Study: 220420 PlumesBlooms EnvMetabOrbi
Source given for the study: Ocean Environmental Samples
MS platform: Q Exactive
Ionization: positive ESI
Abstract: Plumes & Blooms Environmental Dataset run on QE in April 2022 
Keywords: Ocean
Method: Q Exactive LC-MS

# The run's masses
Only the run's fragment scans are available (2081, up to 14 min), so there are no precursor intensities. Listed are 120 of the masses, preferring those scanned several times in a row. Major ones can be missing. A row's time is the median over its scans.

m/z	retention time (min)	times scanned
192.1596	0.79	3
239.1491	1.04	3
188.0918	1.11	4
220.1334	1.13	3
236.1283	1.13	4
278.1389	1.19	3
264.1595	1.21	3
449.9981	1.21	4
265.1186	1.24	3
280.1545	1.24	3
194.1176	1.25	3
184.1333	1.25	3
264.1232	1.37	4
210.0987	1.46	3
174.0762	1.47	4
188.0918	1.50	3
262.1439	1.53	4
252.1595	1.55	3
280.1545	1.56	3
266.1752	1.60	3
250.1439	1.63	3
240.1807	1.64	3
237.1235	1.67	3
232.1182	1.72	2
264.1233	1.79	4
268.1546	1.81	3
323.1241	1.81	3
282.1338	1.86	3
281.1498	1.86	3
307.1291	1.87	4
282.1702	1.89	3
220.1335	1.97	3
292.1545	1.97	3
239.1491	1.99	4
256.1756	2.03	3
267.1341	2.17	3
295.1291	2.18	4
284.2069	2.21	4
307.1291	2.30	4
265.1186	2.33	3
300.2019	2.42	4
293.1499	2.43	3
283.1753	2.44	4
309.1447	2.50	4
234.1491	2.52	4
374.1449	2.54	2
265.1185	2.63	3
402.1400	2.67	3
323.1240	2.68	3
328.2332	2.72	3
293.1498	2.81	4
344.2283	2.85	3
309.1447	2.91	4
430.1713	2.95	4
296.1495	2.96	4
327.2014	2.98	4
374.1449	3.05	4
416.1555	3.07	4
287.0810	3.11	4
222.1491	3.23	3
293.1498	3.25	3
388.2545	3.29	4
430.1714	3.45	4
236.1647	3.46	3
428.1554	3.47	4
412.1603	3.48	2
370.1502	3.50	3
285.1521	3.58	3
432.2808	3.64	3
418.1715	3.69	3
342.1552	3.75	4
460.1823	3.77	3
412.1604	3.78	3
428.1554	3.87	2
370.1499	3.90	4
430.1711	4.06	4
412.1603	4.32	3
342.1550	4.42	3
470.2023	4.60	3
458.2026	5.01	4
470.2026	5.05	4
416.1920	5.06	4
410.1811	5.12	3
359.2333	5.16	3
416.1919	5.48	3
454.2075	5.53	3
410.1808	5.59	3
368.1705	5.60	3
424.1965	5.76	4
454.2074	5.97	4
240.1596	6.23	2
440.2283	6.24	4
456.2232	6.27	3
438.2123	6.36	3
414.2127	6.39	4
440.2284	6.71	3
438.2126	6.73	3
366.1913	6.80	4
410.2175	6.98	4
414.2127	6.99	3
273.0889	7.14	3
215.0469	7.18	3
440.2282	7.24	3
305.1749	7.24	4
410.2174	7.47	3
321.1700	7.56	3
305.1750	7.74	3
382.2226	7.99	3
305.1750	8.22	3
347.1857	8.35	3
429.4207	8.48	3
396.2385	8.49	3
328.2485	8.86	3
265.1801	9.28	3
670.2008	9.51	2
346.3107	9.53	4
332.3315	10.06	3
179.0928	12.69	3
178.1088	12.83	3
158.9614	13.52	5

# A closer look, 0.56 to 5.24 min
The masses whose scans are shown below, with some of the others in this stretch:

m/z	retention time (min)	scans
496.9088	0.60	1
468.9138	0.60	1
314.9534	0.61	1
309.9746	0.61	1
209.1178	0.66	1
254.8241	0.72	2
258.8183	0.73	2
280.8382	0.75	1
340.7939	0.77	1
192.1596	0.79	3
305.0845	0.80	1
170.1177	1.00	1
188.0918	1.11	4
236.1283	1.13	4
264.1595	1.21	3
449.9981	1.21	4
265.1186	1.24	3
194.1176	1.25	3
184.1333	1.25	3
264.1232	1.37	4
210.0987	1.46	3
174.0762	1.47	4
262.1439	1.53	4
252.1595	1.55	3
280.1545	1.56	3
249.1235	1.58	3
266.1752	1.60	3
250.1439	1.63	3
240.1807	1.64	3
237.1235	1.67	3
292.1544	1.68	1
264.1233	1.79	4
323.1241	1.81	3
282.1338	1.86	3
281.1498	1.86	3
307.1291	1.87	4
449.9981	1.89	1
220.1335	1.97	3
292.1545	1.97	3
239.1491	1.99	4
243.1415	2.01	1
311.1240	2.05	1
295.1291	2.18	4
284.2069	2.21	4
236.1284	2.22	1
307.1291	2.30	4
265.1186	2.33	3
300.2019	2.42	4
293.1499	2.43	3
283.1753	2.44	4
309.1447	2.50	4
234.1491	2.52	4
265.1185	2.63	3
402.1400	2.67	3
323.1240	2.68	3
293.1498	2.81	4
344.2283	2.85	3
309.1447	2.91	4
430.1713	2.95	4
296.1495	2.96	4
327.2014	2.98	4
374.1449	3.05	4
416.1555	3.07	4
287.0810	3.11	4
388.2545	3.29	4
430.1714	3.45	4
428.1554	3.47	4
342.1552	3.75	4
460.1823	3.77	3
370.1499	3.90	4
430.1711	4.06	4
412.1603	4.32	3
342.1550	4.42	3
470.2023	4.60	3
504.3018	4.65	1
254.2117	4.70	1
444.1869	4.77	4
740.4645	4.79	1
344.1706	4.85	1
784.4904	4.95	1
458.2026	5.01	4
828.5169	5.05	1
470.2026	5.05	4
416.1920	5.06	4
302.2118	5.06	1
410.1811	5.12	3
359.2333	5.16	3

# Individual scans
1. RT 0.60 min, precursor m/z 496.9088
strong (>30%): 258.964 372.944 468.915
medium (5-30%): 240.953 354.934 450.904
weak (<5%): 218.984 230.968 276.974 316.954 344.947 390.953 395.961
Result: Likely inorganic or metal-containing ion. Estimated probability 0.80.

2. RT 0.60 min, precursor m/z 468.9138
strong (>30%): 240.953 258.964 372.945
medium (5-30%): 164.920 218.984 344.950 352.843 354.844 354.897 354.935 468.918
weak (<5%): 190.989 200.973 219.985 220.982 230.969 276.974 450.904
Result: Likely inorganic or metal-containing ion. Estimated probability 0.80.

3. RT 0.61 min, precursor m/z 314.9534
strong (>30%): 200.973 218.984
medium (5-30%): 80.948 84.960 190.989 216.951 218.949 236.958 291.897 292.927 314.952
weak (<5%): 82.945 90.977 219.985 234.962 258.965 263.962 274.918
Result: Likely inorganic or metal-containing ion. Estimated probability 0.80.

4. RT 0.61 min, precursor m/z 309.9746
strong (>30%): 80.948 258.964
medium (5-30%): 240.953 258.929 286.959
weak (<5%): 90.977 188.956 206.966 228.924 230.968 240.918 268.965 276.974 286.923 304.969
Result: Likely inorganic or metal-containing ion. Estimated probability 0.80.

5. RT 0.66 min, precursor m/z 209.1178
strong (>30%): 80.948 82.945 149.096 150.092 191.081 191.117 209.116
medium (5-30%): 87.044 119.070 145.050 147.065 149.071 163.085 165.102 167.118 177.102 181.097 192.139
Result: Neutral losses: C2H4O2 to 149.096. Fragments with one fitting formula: 167.118 C9H15N2O+, 165.102 C9H13N2O+, 150.092 C9H12NO+, 149.096 C10H13O+, 87.044 C4H7O2+.

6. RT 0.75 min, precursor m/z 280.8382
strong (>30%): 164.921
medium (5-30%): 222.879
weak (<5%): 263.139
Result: Likely inorganic or metal-containing ion. Estimated probability 0.80.

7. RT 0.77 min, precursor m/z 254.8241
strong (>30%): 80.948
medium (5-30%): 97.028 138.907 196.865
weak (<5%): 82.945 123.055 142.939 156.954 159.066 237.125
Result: Likely inorganic or metal-containing ion. Estimated probability 0.80.

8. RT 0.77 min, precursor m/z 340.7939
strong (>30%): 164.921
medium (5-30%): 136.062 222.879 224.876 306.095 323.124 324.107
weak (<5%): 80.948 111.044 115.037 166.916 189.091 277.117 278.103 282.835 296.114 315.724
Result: Likely inorganic or metal-containing ion. Estimated probability 0.80.

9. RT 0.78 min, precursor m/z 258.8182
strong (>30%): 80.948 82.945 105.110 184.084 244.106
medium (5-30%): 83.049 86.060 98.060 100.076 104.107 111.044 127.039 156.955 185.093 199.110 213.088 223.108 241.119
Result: Likely inorganic or metal-containing ion. A better scan would help confirm this. Estimated probability 0.78.

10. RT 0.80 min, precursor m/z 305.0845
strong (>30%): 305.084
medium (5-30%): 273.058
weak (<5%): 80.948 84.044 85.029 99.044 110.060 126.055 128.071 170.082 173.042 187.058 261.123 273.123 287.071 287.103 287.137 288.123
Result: Tentative composition C10H18NaO9+.

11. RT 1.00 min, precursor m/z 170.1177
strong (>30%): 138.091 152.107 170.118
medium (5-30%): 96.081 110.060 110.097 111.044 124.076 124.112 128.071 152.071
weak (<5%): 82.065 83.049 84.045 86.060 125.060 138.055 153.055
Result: Ion C9H16NO2+, likely [M+H]+ of C9H15NO2; structure open. Estimated probability 0.84.
Peak assignments: 82.065 = C5H8N+ loss of C4H8O2; 83.049 = C5H7O+ loss of C4H9NO; 84.045 = C4H6NO+ loss of C5H10O; 96.081 = C6H10N+ loss of C3H6O2; 110.060 = C6H8NO+ loss of C3H8O; 110.097 = C7H12N+ loss of C2H4O2; 111.044 = C6H7O2+ loss of C3H9N; 124.076 = C7H10NO+ loss of C2H6O; 124.112 = C8H14N+ loss of CH2O2; 128.071 = C6H10NO2+ loss of C3H6; 138.091 = C8H12NO+ loss of CH4O; 152.107 = C9H14NO+ loss of H2O; 170.118 = C9H16NO2+ (precursor)

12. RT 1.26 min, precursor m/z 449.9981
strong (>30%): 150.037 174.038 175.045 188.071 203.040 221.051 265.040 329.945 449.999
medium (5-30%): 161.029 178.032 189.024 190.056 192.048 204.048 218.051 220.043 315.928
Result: Tentative formulas, best first: C18H13ClN3O5S2+, score 0.17.

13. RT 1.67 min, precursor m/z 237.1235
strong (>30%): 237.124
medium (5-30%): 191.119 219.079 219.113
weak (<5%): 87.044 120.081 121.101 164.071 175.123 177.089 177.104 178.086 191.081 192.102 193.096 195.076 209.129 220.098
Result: Ion formula C12H17N2O3+; adduct and structure open. Estimated probability 1.00.
Peak assignments: 87.044 = C4H7O2+; 120.081 = C8H10N+; 121.101 = C9H13+; 164.071 = C9H10NO2+ loss of C3H7NO; 175.123 = C11H15N2+ loss of CH2O3; 178.086 = C10H12NO2+ loss of C2H5NO; 191.081 = C10H11N2O2+ loss of C2H6O; 192.102 = C11H14NO2+ loss of CH3NO; 193.096 = C10H13N2O2+ loss of C2H4O; 209.129 = C11H17N2O2+ loss of CO; 219.113 = C12H15N2O2+ loss of H2O; 220.098 = C12H14NO3+ loss of NH3; 237.124 = C12H17N2O3+ (precursor)

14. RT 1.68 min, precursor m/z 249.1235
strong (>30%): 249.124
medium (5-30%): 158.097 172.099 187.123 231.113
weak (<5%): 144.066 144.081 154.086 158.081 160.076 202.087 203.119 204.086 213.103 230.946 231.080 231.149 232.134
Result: Ion formula C13H17N2O3+; adduct and structure open. Estimated probability 0.99.
Peak assignments: 144.066 = C6H10NO3+; 144.081 = C10H10N+; 154.086 = C8H12NO2+ loss of C5H5NO; 158.081 = C7H12NO3+ loss of C6H5N; 158.097 = C11H12N+ loss of C2H5NO3; 160.076 = C10H10NO+ loss of C3H7NO2; 172.099 = C11H12N2+•; 187.123 = C12H15N2+ loss of CH2O3; 202.087 = C12H12NO2+ loss of CH5NO; 203.119 = C12H15N2O+ loss of CH2O2; 213.103 = C13H13N2O+ loss of 2 H2O; 231.113 = C13H15N2O2+ loss of H2O; 249.124 = C13H17N2O3+ (precursor)

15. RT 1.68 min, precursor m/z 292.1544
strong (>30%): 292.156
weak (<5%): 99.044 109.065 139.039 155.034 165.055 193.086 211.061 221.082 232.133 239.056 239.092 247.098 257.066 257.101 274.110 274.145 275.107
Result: Ion formula C16H22NO4+; adduct and structure open. Estimated probability 0.91.
Peak assignments: 99.044 = C5H7O2+; 109.065 = C7H9O+; 139.039 = C7H7O3+; 155.034 = C7H7O4+; 165.055 = C9H9O3+; 193.086 = C11H13O3+ loss of C5H9NO; 221.082 = C12H13O4+ loss of C4H9N; 232.133 = C14H18NO2+ loss of C2H4O2; 274.145 = C16H20NO3+ loss of H2O; 292.156 = C16H22NO4+ (precursor)

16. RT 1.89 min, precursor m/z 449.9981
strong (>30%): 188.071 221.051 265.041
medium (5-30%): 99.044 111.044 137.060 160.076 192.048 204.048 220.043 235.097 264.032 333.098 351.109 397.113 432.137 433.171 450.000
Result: Fragments with one fitting formula: 111.044 C6H7O2+, 99.044 C5H7O2+.

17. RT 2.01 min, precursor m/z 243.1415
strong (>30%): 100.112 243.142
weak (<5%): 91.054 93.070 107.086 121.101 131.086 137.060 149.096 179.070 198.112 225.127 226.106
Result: No confident match or formula.

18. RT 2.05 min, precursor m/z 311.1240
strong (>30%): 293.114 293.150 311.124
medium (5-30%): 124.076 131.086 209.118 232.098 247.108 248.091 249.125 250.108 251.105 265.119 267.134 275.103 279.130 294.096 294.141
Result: Ion C14H19N2O6+, likely [M+H]+ of C14H18N2O6; structure open. Estimated probability 0.85.
Peak assignments: 124.076 = C7H10NO+; 131.086 = C10H11+; 209.118 = C12H17O3+; 232.098 = C13H14NO3+ loss of CH5NO3; 247.108 = C13H15N2O3+ loss of CH2O2 + H2O; 250.108 = C13H16NO4+ loss of CH3NO2; 265.119 = C13H17N2O4+ loss of CH2O2; 267.134 = C13H19N2O4+ loss of CO2; 275.103 = C14H15N2O4+ loss of 2 H2O; 293.114 = C14H17N2O5+ loss of H2O; 311.124 = C14H19N2O6+ (precursor)

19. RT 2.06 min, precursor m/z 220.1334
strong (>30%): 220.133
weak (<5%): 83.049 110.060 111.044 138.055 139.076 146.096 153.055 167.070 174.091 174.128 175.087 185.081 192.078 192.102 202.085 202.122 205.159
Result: Ion C13H18NO2+, likely [M+H]+ of C13H17NO2; structure open. Estimated probability 0.77.
Peak assignments: 83.049 = C5H7O+; 110.060 = C6H8NO+; 111.044 = C6H7O2+; 138.055 = C7H8NO2+ loss of C6H10; 139.076 = C8H11O2+ loss of C5H7N; 146.096 = C10H12N+ loss of C3H6O2; 174.091 = C11H12NO+ loss of C2H6O; 174.128 = C12H16N+ loss of CH2O2; 192.102 = C11H14NO2+ loss of C2H4; 202.122 = C13H16NO+ loss of H2O; 220.133 = C13H18NO2+ (precursor)

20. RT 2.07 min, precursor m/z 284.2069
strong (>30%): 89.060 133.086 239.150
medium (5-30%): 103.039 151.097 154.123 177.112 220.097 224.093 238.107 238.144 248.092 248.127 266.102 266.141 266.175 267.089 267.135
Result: Ion C12H30NO6+, likely [M+NH4]+ of C12H26O6; structure open. Estimated probability 0.90. Likely class: Organooxygen compounds.
Peak assignments: 89.060 = C4H9O2+; 103.039 = C4H7O3+; 133.086 = C6H13O3+; 151.097 = C6H15O4+; 154.123 = C9H16NO+; 239.150 = C10H23O6+ loss of C2H7N
Candidates for C12H26O6 [M+NH4]+, with the chance of each: 41% 3,6,9,12,15-Pentaoxaheptadecan-1-ol, CCOCCOCCOCCOCCOCCO; 59% something else

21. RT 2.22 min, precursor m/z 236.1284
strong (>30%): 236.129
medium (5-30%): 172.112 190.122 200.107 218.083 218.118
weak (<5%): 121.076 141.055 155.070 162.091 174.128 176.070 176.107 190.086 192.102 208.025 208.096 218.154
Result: Ion C13H18NO3+, likely [M+H]+ of C13H17NO3; structure open. Estimated probability 0.90.
Peak assignments: 141.055 = C7H9O3+ loss of C6H9N; 155.070 = C8H11O3+ loss of C5H7N; 162.091 = C10H12NO+ loss of C3H6O2; 172.112 = C12H14N+ loss of CH2O2 + H2O; 174.128 = C12H16N+ loss of CH2O3; 176.070 = C10H10NO2+ loss of C3H8O; 176.107 = C11H14NO+ loss of C2H4O2; 190.086 = C11H12NO2+ loss of C2H6O; 190.122 = C12H16NO+ loss of CH2O2; 192.102 = C11H14NO2+ loss of C2H4O; 200.107 = C13H14NO+ loss of 2 H2O; 218.118 = C13H16NO2+ loss of H2O; 236.129 = C13H18NO3+ (precursor)
Candidates for C13H17NO3 [M+H]+, with the chance of each: 8% Virosine B, O=C1C=C2CC3C(O)CC2(O1)C1CCCCN31; 4% O=C1C=C2CC(O)C3CC2(O1)C1CCCCN31; 88% something else

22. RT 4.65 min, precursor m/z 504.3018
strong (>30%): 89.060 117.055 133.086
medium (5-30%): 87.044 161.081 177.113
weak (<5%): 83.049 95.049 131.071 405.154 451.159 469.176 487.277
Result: Likely COC(=O)COCCOCCOCCOCCOCCOCCOCCOCCOCCO (C21H42O12, [M+NH4]+). Estimated probability 0.76.
Peak assignments: 87.044 = C4H7O2+; 89.060 = C4H9O2+ from *CCOCCO; 117.055 = C5H9O3+; 133.086 = C6H13O3+ from *CCOCCOCCO; 161.081 = C7H13O4+; 177.113 = C8H17O4+ from *CCOCCOCCOCCO
Candidates for C21H42O12 [M+NH4]+, with the chance of each: 76% COC(=O)COCCOCCOCCOCCOCCOCCOCCOCCOCCO; 24% something else

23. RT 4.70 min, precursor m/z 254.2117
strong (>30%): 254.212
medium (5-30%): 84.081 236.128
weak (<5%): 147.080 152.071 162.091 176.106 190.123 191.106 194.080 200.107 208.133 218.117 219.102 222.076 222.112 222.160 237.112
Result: Tentative composition C15H28NO2+. This spectrum alone may not be enough to confirm it.

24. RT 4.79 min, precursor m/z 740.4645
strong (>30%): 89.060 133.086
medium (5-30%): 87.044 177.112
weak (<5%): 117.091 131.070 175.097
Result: Likely HO-PEG16-OH, OCCOCCOCCOCCOCCOCCOCCOCCOCCOCCOCCOCCOCCOCCOCCOCCO (C32H66O17, [M+NH4]+). Estimated probability 0.84.
Peak assignments: 87.044 = C4H7O2+; 89.060 = C4H9O2+ from *CCOCCO; 131.070 = C6H11O3+; 133.086 = C6H13O3+ from *CCOCCOCCO; 177.112 = C8H17O4+ from *CCOCCOCCOCCO
Candidates for C32H66O17 [M+NH4]+, with the chance of each: 84% HO-PEG16-OH, OCCOCCOCCOCCOCCOCCOCCOCCOCCOCCOCCOCCOCCOCCOCCOCCO; 16% something else

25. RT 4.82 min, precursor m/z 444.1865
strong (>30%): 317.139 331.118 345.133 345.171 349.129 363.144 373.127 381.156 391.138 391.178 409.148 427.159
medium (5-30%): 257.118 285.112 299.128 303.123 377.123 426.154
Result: Ion C20H30NO10+, likely [M+NH4]+ of C20H26O10; structure open. Estimated probability 0.99.
Peak assignments: 285.112 = C17H17O4+; 299.128 = C18H19O4+; 303.123 = C17H19O5+; 317.139 = C18H21O5+; 331.118 = C18H19O6+; 345.133 = C19H21O6+; 349.129 = C18H21O7+; 363.144 = C19H23O7+; 377.123 = C19H21O8+; 391.138 = C20H23O8+ loss of 2 H2O + NH3

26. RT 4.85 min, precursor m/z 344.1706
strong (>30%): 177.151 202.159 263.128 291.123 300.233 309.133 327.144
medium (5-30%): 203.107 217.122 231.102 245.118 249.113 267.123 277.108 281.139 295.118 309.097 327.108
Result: Ion formula C16H26NO7+; adduct and structure open. Estimated probability 1.00.
Peak assignments: 177.151 = C12H19N+•; 202.159 = C14H20N+; 203.107 = C13H15O2+; 217.122 = C14H17O2+; 231.102 = C14H15O3+; 245.118 = C15H17O3+; 249.113 = C14H17O4+; 263.128 = C15H19O4+; 267.123 = C14H19O5+ loss of C2H7NO2; 277.108 = C15H17O5+; 281.139 = C15H21O5+ loss of CH5NO2; 291.123 = C16H19O5+ loss of 2 H2O + NH3; 295.118 = C15H19O6+; 309.133 = C16H21O6+ loss of H2O + NH3; 327.144 = C16H23O7+ loss of NH3

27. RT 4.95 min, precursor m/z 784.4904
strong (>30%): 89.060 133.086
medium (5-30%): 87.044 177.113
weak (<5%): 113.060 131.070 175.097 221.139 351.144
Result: Likely HO-PEG17-OH, OCCOCCOCCOCCOCCOCCOCCOCCOCCOCCOCCOCCOCCOCCOCCOCCOCCO (C34H70O18, [M+NH4]+). Estimated probability 0.87.
Peak assignments: 87.044 = C4H7O2+; 89.060 = C4H9O2+ from *CCOCCO; 131.070 = C6H11O3+; 133.086 = C6H13O3+ from *CCOCCOCCO; 177.113 = C8H17O4+ from *CCOCCOCCOCCO
Candidates for C34H70O18 [M+NH4]+, with the chance of each: 87% HO-PEG17-OH, OCCOCCOCCOCCOCCOCCOCCOCCOCCOCCOCCOCCOCCOCCOCCOCCOCCO; 13% something else

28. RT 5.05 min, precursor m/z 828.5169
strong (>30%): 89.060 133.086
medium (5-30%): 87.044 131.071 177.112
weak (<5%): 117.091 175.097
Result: Likely OCCOCCOCCOCCOCCOCCOCCOCCOCCOCCOCCOCCOCCOCCOCCOCCOCCOCCO (C36H74O19, [M+NH4]+). Estimated probability 0.70.
Peak assignments: 87.044 = C4H7O2+; 89.060 = C4H9O2+ from *CCOCCO; 131.071 = C6H11O3+; 133.086 = C6H13O3+ from *CCOCCOCCO; 177.112 = C8H17O4+ from *CCOCCOCCOCCO
Candidates for C36H74O19 [M+NH4]+, with the chance of each: 70% OCCOCCOCCOCCOCCOCCOCCOCCOCCOCCOCCOCCOCCOCCOCCOCCOCCOCCO; 30% something else

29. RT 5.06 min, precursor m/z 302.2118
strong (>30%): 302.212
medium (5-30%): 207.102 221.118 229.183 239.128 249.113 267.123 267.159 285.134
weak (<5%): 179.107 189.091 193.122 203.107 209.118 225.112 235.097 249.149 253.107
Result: No confident match or formula.

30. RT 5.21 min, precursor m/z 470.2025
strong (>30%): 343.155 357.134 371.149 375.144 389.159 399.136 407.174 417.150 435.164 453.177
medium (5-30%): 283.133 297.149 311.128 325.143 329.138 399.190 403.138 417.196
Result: Ion formula C22H32NO10+; adduct and structure open. Estimated probability 0.99.
Peak assignments: 297.149 = C19H21O3+; 311.128 = C19H19O4+; 325.143 = C20H21O4+; 329.138 = C19H21O5+; 343.155 = C20H23O5+; 357.134 = C20H21O6+; 371.149 = C21H23O6+; 375.144 = C20H23O7+; 389.159 = C21H25O7+; 399.190 = C19H29NO8+•; 453.177 = C22H29O10+ loss of NH3

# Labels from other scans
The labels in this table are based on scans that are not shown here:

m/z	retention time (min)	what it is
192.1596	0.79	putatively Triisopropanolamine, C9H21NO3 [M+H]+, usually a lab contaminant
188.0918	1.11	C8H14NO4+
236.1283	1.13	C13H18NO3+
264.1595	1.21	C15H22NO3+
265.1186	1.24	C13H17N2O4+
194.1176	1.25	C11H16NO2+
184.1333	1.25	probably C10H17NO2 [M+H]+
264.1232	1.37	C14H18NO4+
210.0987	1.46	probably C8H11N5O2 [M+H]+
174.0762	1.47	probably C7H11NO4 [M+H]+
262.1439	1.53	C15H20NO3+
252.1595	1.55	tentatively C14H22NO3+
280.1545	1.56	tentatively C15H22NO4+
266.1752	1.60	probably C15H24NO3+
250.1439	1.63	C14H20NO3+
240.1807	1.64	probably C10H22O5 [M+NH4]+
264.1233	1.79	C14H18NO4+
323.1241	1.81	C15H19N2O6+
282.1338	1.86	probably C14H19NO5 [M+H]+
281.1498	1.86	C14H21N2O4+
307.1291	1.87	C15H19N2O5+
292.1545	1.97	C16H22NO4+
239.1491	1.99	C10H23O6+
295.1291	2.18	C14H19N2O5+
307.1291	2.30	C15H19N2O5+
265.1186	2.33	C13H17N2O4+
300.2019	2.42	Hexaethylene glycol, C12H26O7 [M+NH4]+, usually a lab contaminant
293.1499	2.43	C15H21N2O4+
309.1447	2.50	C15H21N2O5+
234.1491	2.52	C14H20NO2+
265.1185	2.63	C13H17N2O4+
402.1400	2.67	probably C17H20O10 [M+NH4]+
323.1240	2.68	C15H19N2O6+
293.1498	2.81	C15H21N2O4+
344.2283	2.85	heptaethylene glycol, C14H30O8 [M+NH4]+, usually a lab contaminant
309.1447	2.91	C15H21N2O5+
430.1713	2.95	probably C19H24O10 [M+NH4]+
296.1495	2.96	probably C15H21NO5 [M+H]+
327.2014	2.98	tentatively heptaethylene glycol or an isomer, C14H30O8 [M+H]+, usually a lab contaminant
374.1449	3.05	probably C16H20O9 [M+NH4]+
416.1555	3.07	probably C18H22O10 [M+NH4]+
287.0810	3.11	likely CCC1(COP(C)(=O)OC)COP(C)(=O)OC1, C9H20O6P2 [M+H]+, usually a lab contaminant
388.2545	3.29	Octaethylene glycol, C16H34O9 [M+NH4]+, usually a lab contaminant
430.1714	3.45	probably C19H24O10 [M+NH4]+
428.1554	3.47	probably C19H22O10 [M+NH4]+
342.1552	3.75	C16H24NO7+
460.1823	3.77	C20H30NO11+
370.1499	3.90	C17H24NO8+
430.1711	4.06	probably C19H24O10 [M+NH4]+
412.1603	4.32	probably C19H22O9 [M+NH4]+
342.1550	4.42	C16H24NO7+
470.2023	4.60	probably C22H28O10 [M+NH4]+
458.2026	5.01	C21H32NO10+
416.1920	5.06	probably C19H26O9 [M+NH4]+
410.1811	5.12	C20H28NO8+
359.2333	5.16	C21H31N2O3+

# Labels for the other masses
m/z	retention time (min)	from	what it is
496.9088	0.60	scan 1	probably an inorganic or metal-containing ion
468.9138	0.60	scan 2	probably an inorganic or metal-containing ion
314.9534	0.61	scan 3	probably an inorganic or metal-containing ion
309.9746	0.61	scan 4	probably an inorganic or metal-containing ion
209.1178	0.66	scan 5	not assigned
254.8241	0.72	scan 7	probably an inorganic or metal-containing ion
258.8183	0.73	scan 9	probably an inorganic or metal-containing ion
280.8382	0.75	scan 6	probably an inorganic or metal-containing ion
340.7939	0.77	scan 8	probably an inorganic or metal-containing ion
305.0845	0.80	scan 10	tentatively C10H18NaO9+
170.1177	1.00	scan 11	probably C9H15NO2 [M+H]+
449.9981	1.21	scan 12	not assigned
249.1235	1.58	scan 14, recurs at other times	C13H17N2O3+ (perhaps background, or a peak's tail)
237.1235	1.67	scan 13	C12H17N2O3+
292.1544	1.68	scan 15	C16H22NO4+
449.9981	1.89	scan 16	not assigned
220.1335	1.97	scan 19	probably C13H17NO2 [M+H]+
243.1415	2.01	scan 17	not assigned
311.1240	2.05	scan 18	probably C14H18N2O6 [M+H]+
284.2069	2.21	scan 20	probably C12H26O6 [M+NH4]+
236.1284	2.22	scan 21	probably C13H17NO3 [M+H]+
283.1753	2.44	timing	probably [M+H]+ of the molecule that gives 300.2019 (Hexaethylene glycol), usually a lab contaminant
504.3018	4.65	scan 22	likely COC(=O)COCCOCCOCCOCCOCCOCCOCCOCCOCCO, C21H42O12 [M+NH4]+, usually a lab contaminant
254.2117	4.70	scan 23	tentatively C15H28NO2+
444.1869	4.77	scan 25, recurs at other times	probably C20H26O10 [M+NH4]+ (perhaps background, or a peak's tail)
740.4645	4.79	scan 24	likely HO-PEG16-OH, C32H66O17 [M+NH4]+, usually a lab contaminant
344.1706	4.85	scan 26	C16H26NO7+
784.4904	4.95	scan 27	likely HO-PEG17-OH, C34H70O18 [M+NH4]+, usually a lab contaminant
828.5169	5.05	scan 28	likely OCCOCCOCCOCCOCCOCCOCCOCCOCCOCCOCCOCCOCCOCCOCCOCCOCCOCCO, C36H74O19 [M+NH4]+, usually a lab contaminant
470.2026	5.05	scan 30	C22H32NO10+
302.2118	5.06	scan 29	not assigned

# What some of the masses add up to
- At 2.42 min, 2 masses probably come from one molecule, Hexaethylene glycol (C12H26O7), usually a lab contaminant: 300.2019 [M+NH4]+ and 283.1753 [M+H]+.